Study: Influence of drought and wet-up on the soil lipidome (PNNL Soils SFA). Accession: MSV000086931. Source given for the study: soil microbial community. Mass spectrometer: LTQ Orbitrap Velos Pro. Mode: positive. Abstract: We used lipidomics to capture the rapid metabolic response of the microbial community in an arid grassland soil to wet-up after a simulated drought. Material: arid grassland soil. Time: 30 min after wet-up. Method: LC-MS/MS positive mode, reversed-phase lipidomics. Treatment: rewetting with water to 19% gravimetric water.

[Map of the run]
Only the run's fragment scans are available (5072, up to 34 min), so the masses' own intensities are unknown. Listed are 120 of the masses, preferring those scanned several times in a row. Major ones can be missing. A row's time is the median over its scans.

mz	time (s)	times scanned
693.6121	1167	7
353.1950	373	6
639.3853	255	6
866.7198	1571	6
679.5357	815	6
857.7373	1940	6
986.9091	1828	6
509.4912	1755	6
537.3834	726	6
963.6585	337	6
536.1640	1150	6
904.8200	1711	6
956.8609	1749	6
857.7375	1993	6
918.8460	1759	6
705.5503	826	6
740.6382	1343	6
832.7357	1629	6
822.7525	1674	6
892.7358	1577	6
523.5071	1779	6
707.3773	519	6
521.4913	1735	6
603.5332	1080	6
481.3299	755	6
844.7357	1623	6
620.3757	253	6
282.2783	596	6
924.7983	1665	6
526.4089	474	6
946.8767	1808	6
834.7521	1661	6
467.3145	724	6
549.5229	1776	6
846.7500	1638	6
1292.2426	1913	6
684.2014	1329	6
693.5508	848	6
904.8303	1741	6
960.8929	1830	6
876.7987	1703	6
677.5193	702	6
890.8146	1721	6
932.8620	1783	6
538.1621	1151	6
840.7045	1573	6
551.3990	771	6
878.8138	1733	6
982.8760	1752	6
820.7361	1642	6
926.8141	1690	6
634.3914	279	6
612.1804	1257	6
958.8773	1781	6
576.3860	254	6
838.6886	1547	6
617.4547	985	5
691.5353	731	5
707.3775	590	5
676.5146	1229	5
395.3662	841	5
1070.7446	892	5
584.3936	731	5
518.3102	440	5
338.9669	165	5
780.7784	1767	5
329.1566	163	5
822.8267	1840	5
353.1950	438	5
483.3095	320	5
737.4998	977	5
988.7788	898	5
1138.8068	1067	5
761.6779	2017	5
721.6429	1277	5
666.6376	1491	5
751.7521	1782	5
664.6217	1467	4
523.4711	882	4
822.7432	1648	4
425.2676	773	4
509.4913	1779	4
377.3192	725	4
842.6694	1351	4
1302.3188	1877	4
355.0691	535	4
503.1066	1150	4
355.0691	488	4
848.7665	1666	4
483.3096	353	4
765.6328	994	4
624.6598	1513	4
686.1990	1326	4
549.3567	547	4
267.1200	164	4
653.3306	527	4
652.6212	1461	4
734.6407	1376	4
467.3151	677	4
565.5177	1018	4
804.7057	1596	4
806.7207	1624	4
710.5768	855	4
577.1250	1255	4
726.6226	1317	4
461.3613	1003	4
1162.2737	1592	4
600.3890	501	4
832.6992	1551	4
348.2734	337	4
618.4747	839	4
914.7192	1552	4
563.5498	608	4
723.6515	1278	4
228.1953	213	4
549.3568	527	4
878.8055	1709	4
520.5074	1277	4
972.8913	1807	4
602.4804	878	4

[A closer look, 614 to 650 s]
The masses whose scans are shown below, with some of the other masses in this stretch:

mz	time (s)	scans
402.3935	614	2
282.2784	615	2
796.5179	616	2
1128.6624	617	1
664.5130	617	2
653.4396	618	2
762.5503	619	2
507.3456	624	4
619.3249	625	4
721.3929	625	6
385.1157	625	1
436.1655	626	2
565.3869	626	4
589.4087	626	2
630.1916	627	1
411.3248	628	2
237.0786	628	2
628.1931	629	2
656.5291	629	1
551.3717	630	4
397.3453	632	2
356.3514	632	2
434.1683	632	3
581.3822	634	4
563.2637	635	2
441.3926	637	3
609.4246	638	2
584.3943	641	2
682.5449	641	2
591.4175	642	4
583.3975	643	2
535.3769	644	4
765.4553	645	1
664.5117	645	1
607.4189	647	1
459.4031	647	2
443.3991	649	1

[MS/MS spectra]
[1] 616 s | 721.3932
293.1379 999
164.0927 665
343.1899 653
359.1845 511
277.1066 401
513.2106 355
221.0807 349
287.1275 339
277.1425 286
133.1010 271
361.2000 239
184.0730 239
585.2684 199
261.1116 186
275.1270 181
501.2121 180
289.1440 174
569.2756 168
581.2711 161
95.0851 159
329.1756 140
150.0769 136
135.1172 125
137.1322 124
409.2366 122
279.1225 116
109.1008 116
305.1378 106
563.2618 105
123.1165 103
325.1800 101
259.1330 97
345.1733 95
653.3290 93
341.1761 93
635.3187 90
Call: Fragments with one fitting formula: 164.0927 C7H10N5+, 150.0769 C6H8N5+, 137.1322 C10H17+, 135.1172 C10H15+, 133.1010 C10H13+, 123.1165 C9H15+, 109.1008 C8H13+, 95.0851 C7H11+.

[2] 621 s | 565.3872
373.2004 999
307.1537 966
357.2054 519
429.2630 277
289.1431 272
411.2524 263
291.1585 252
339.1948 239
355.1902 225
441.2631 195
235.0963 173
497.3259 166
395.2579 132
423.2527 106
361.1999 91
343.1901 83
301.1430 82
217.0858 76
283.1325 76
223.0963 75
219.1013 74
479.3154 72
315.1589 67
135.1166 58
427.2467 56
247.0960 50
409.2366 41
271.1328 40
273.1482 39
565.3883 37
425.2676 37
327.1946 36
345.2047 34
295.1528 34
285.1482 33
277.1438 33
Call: Tentative composition C36H53O5+. Estimated probability 0.88. Class: Prenol lipids.
Peaks:
- 565.3883: precursor
- 497.3259: C31H45O5+ (loss of C5H8)
- 479.3154: C31H43O4+ (loss of C5H10O)
- 441.2631: C27H37O5+ (loss of C9H16)
- 429.2630: C26H37O5+ (loss of C10H16)
- 427.2467: C26H35O5+ (loss of C10H18)
- 423.2527: C27H35O4+ (loss of C9H18O)
- 411.2524: C26H35O4+ (loss of C10H18O)
- 409.2366: C26H33O4+ (loss of C10H20O)
- 395.2579: C26H35O3+ (loss of C10H18O2)
- 373.2004: C22H29O5+ (loss of C14H24)
- 361.1999: C21H29O5+
- 357.2054: C22H29O4+
- 355.1902: C22H27O4+
- 343.1901: C21H27O4+
- 339.1948: C22H27O3+
- 315.1589: C19H23O4+
- 307.1537: C17H23O5+
- 301.1430: C18H21O4+
- 291.1585: C17H23O4+
- 289.1431: C17H21O4+
- 283.1325: C18H19O3+
- 271.1328: C17H19O3+
- 247.0960: C14H15O4+
- 235.0963: C13H15O4+
- 223.0963: C12H15O4+
- 219.1013: C13H15O3+
- 217.0858: C13H13O3+
- 135.1166: C10H15+

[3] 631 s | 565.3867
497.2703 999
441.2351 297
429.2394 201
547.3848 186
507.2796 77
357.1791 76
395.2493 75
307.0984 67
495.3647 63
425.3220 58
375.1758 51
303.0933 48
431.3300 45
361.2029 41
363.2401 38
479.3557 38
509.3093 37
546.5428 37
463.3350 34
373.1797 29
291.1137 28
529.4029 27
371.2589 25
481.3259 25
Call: The ion is C36H53O5+. A better scan would help confirm this. Much of the strong signal is not assigned to this ion.

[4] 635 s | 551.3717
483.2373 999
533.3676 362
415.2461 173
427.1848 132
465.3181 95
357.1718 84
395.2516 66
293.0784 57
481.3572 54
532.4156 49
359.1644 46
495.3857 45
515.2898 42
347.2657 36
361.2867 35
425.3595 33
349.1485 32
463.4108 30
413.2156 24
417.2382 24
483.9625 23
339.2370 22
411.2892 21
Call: Tentative composition C35H51O5+. A better scan would help confirm this. Much of the strong signal is not assigned to this ion.

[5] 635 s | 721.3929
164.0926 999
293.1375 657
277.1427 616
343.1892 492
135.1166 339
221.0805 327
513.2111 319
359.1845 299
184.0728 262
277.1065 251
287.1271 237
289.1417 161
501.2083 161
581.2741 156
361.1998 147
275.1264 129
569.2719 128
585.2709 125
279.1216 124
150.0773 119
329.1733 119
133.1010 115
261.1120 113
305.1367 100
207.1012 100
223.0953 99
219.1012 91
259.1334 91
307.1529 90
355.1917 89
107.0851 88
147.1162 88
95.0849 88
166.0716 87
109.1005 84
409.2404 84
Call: Fragments with one fitting formula: 164.0926 C7H10N5+, 147.1162 C11H15+, 135.1166 C10H15+, 133.1010 C10H13+, 109.1005 C8H13+, 107.0851 C8H11+, 95.0849 C7H11+.

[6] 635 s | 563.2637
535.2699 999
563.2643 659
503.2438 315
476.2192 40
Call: Tentative composition C34H35N4O4+. Estimated probability 0.82. Class: Tetrapyrroles and derivatives.
Peaks:
- 563.2643: precursor
- 535.2699: C33H35N4O3+ (loss of CO)
- 503.2438: C32H31N4O2+ (loss of C2H4O2)
Structure candidates for C34H34N4O4 [M+H]+, most likely first:
- 20% C=CC1=C(C)c2cc3[nH]c(cc4nc(cc5[nH]c(cc1n2)c(C)c5CCC(=O)O)C(CCOC=O)=C4C)c(C)c3C=C
- 80% none of these

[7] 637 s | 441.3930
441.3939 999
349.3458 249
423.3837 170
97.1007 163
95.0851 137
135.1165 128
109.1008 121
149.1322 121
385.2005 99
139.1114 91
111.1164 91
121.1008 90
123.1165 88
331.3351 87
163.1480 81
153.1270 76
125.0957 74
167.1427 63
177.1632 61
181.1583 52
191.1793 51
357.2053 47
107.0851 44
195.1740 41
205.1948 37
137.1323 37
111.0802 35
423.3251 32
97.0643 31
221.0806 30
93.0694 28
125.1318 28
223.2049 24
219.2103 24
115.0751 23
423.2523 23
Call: A weak lead: MG 24:1, C27H52O4, [M+H]+. Estimated probability 0.67.
Peaks:
- 441.3939: precursor
- 423.3837: C27H51O3+ (loss of H2O)
- 349.3458: C24H45O+ (loss of C3H8O3)
- 331.3351: C24H43+
- 223.2049: C15H27O+
- 219.2103: C16H27+
- 205.1948: C15H25+
- 195.1740: C13H23O+
- 191.1793: C14H23+
- 181.1583: C12H21O+
- 177.1632: C13H21+
- 167.1427: C11H19O+
- 163.1480: C12H19+
- 153.1270: C10H17O+
- 149.1322: C11H17+
- 139.1114: C9H15O+
- 137.1323: C10H17+
- 135.1165: C10H15+
- 125.1318: C9H17+
- 125.0957: C8H13O+
- 123.1165: C9H15+
- 121.1008: C9H13+
- 115.0751: C6H11O2+
- 111.1164: C8H15+
- 111.0802: C7H11O+
- 109.1008: C8H13+
- 107.0851: C8H11+
- 97.1007: C7H13+
- 97.0643: C6H9O+
- 95.0851: C7H11+
- 93.0694: C7H9+

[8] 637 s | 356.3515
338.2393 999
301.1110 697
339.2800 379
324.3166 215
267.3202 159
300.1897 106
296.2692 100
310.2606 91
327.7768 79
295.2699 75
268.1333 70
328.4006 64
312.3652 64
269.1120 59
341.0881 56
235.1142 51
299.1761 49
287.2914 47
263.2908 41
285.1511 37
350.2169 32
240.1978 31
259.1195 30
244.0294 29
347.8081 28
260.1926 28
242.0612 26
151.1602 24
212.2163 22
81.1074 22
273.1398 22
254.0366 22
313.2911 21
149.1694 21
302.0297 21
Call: Tentative composition C22H46NO2+.

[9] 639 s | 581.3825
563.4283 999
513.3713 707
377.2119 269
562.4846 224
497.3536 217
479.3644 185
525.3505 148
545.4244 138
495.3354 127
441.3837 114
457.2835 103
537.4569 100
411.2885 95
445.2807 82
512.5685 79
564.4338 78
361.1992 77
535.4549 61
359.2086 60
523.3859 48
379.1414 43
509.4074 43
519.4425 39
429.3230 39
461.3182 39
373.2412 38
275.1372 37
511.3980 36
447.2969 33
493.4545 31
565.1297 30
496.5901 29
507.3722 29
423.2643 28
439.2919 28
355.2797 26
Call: Tentative composition C36H53O6+. A better scan would help confirm this. Much of the strong signal is not assigned to this ion.

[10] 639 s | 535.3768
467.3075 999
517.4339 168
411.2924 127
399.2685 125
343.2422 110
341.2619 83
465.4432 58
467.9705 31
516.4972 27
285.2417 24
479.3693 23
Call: Tentative composition C35H51O4+. A better scan would help confirm this. Much of the strong signal is not assigned to this ion.

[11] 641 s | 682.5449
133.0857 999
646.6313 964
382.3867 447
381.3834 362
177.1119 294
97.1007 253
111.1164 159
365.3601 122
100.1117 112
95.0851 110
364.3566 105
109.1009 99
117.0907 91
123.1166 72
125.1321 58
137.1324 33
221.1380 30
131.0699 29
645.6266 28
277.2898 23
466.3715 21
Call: Likely inorganic or metal-containing ion. A better scan would help confirm this. Estimated probability 0.78.

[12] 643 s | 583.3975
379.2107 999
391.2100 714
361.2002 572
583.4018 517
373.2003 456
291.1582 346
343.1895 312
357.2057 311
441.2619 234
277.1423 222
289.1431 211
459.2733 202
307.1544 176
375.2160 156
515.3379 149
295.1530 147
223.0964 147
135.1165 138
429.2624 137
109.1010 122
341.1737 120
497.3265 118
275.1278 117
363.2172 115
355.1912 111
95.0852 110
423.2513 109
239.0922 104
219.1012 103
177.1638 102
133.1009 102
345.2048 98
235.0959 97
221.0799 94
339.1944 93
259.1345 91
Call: Ranked ion formulas (unconfirmed): C36H55O6+, score 0.85. If C36H55O6+: peaks explained: 497.3265 C31H45O5+, 459.2733 C27H39O6+, 441.2619 C27H37O5+, 429.2624 C26H37O5+, 423.2513 C27H35O4+, 391.2100 C22H31O6+, 379.2107 C21H31O6+, 375.2160 C22H31O5+, 373.2003 C22H29O5+, 363.2172 C21H31O5+, 361.2002 C21H29O5+, 357.2057 C22H29O4+, 345.2048 C21H29O4+, 343.1895 C21H27O4+, 341.1737 C21H25O4+, 339.1944 C22H27O3+, 307.1544 C17H23O5+, 295.1530 C16H23O5+, 291.1582 C17H23O4+, 289.1431 C17H21O4+, 277.1423 C16H21O4+, 275.1278 C16H19O4+, 235.0959 C13H15O4+, 223.0964 C12H15O4+, 221.0799 C12H13O4+, 219.1012 C13H15O3+, 177.1638 C13H21+, 135.1165 C10H15+, 133.1009 C10H13+, 109.1010 C8H13+, 95.0852 C7H11+.

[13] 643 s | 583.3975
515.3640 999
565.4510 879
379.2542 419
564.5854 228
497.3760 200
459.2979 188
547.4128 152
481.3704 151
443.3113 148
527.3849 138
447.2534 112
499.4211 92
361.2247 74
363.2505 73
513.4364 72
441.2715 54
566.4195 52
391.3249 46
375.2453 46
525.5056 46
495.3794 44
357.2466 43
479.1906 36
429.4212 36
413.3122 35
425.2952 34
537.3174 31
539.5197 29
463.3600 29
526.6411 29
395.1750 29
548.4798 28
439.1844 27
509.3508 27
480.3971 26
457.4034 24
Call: The ion is C36H55O6+. A better scan would help confirm this. Much of the strong signal is not assigned to this ion.

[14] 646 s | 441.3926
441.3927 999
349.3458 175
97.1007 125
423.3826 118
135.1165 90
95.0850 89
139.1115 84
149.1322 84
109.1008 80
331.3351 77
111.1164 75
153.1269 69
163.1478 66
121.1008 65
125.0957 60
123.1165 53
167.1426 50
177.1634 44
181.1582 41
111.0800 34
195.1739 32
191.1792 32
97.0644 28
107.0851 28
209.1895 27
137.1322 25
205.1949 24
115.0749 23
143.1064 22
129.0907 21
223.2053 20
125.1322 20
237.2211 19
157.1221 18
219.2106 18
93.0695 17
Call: A weak lead: MG 24:1, C27H52O4, [M+H]+. Estimated probability 0.67.
Peaks:
- 441.3927: precursor
- 423.3826: C27H51O3+ (loss of H2O)
- 349.3458: C24H45O+ (loss of C3H8O3)
- 331.3351: C24H43+
- 237.2211: C16H29O+
- 223.2053: C15H27O+
- 219.2106: C16H27+
- 209.1895: C14H25O+
- 205.1949: C15H25+
- 195.1739: C13H23O+
- 191.1792: C14H23+
- 181.1582: C12H21O+
- 177.1634: C13H21+
- 167.1426: C11H19O+
- 163.1478: C12H19+
- 157.1221: C9H17O2+
- 153.1269: C10H17O+
- 149.1322: C11H17+
- 143.1064: C8H15O2+
- 139.1115: C9H15O+
- 137.1322: C10H17+
- 135.1165: C10H15+
- 129.0907: C7H13O2+
- 125.1322: C9H17+
- 125.0957: C8H13O+
- 123.1165: C9H15+
- 121.1008: C9H13+
- 115.0749: C6H11O2+
- 111.1164: C8H15+
- 111.0800: C7H11O+
- 109.1008: C8H13+
- 107.0851: C8H11+
- 97.1007: C7H13+
- 97.0644: C6H9O+
- 95.0850: C7H11+
- 93.0695: C7H9+

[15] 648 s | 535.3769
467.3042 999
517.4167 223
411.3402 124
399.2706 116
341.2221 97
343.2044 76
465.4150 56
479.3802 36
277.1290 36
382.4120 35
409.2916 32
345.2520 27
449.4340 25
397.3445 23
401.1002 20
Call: Tentative composition C35H51O4+. A better scan would help confirm this. Much of the strong signal is not assigned to this ion.

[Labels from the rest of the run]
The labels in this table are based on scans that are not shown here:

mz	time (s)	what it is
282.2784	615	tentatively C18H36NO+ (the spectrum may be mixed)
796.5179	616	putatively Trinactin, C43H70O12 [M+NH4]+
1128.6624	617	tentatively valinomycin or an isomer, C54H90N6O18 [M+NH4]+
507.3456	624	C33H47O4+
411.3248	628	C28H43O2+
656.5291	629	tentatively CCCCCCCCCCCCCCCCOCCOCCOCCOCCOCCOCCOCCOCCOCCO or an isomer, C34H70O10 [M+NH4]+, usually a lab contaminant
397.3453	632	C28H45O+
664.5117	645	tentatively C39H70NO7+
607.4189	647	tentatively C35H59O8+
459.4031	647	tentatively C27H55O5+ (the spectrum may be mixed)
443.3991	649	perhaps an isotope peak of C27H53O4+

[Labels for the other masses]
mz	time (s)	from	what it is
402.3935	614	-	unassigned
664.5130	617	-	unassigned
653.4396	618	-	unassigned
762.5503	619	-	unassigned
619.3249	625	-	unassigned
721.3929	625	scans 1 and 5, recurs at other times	unassigned (perhaps background, or a peak's tail)
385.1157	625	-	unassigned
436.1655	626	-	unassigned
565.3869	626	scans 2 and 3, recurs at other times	tentatively C36H53O5+ (perhaps background, or a peak's tail)
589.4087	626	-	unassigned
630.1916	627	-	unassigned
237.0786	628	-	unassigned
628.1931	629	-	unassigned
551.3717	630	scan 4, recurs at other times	tentatively C35H51O5+ (the spectrum may be mixed) (perhaps background, or a peak's tail)
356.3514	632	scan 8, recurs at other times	tentatively C22H46NO2+ (perhaps background, or a peak's tail)
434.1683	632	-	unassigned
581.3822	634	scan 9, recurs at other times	tentatively C36H53O6+ (the spectrum may be mixed) (perhaps background, or a peak's tail)
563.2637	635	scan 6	tentatively C34H35N4O4+
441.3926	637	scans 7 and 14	tentatively MG 24:1, C27H52O4 [M+H]+
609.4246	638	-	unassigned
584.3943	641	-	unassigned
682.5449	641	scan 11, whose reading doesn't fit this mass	unassigned
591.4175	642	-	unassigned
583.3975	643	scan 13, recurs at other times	probably C36H55O6+ (the spectrum may be mixed) (perhaps background, or a peak's tail)
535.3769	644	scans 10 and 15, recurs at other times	tentatively C35H51O4+ (the spectrum may be mixed) (perhaps background, or a peak's tail)
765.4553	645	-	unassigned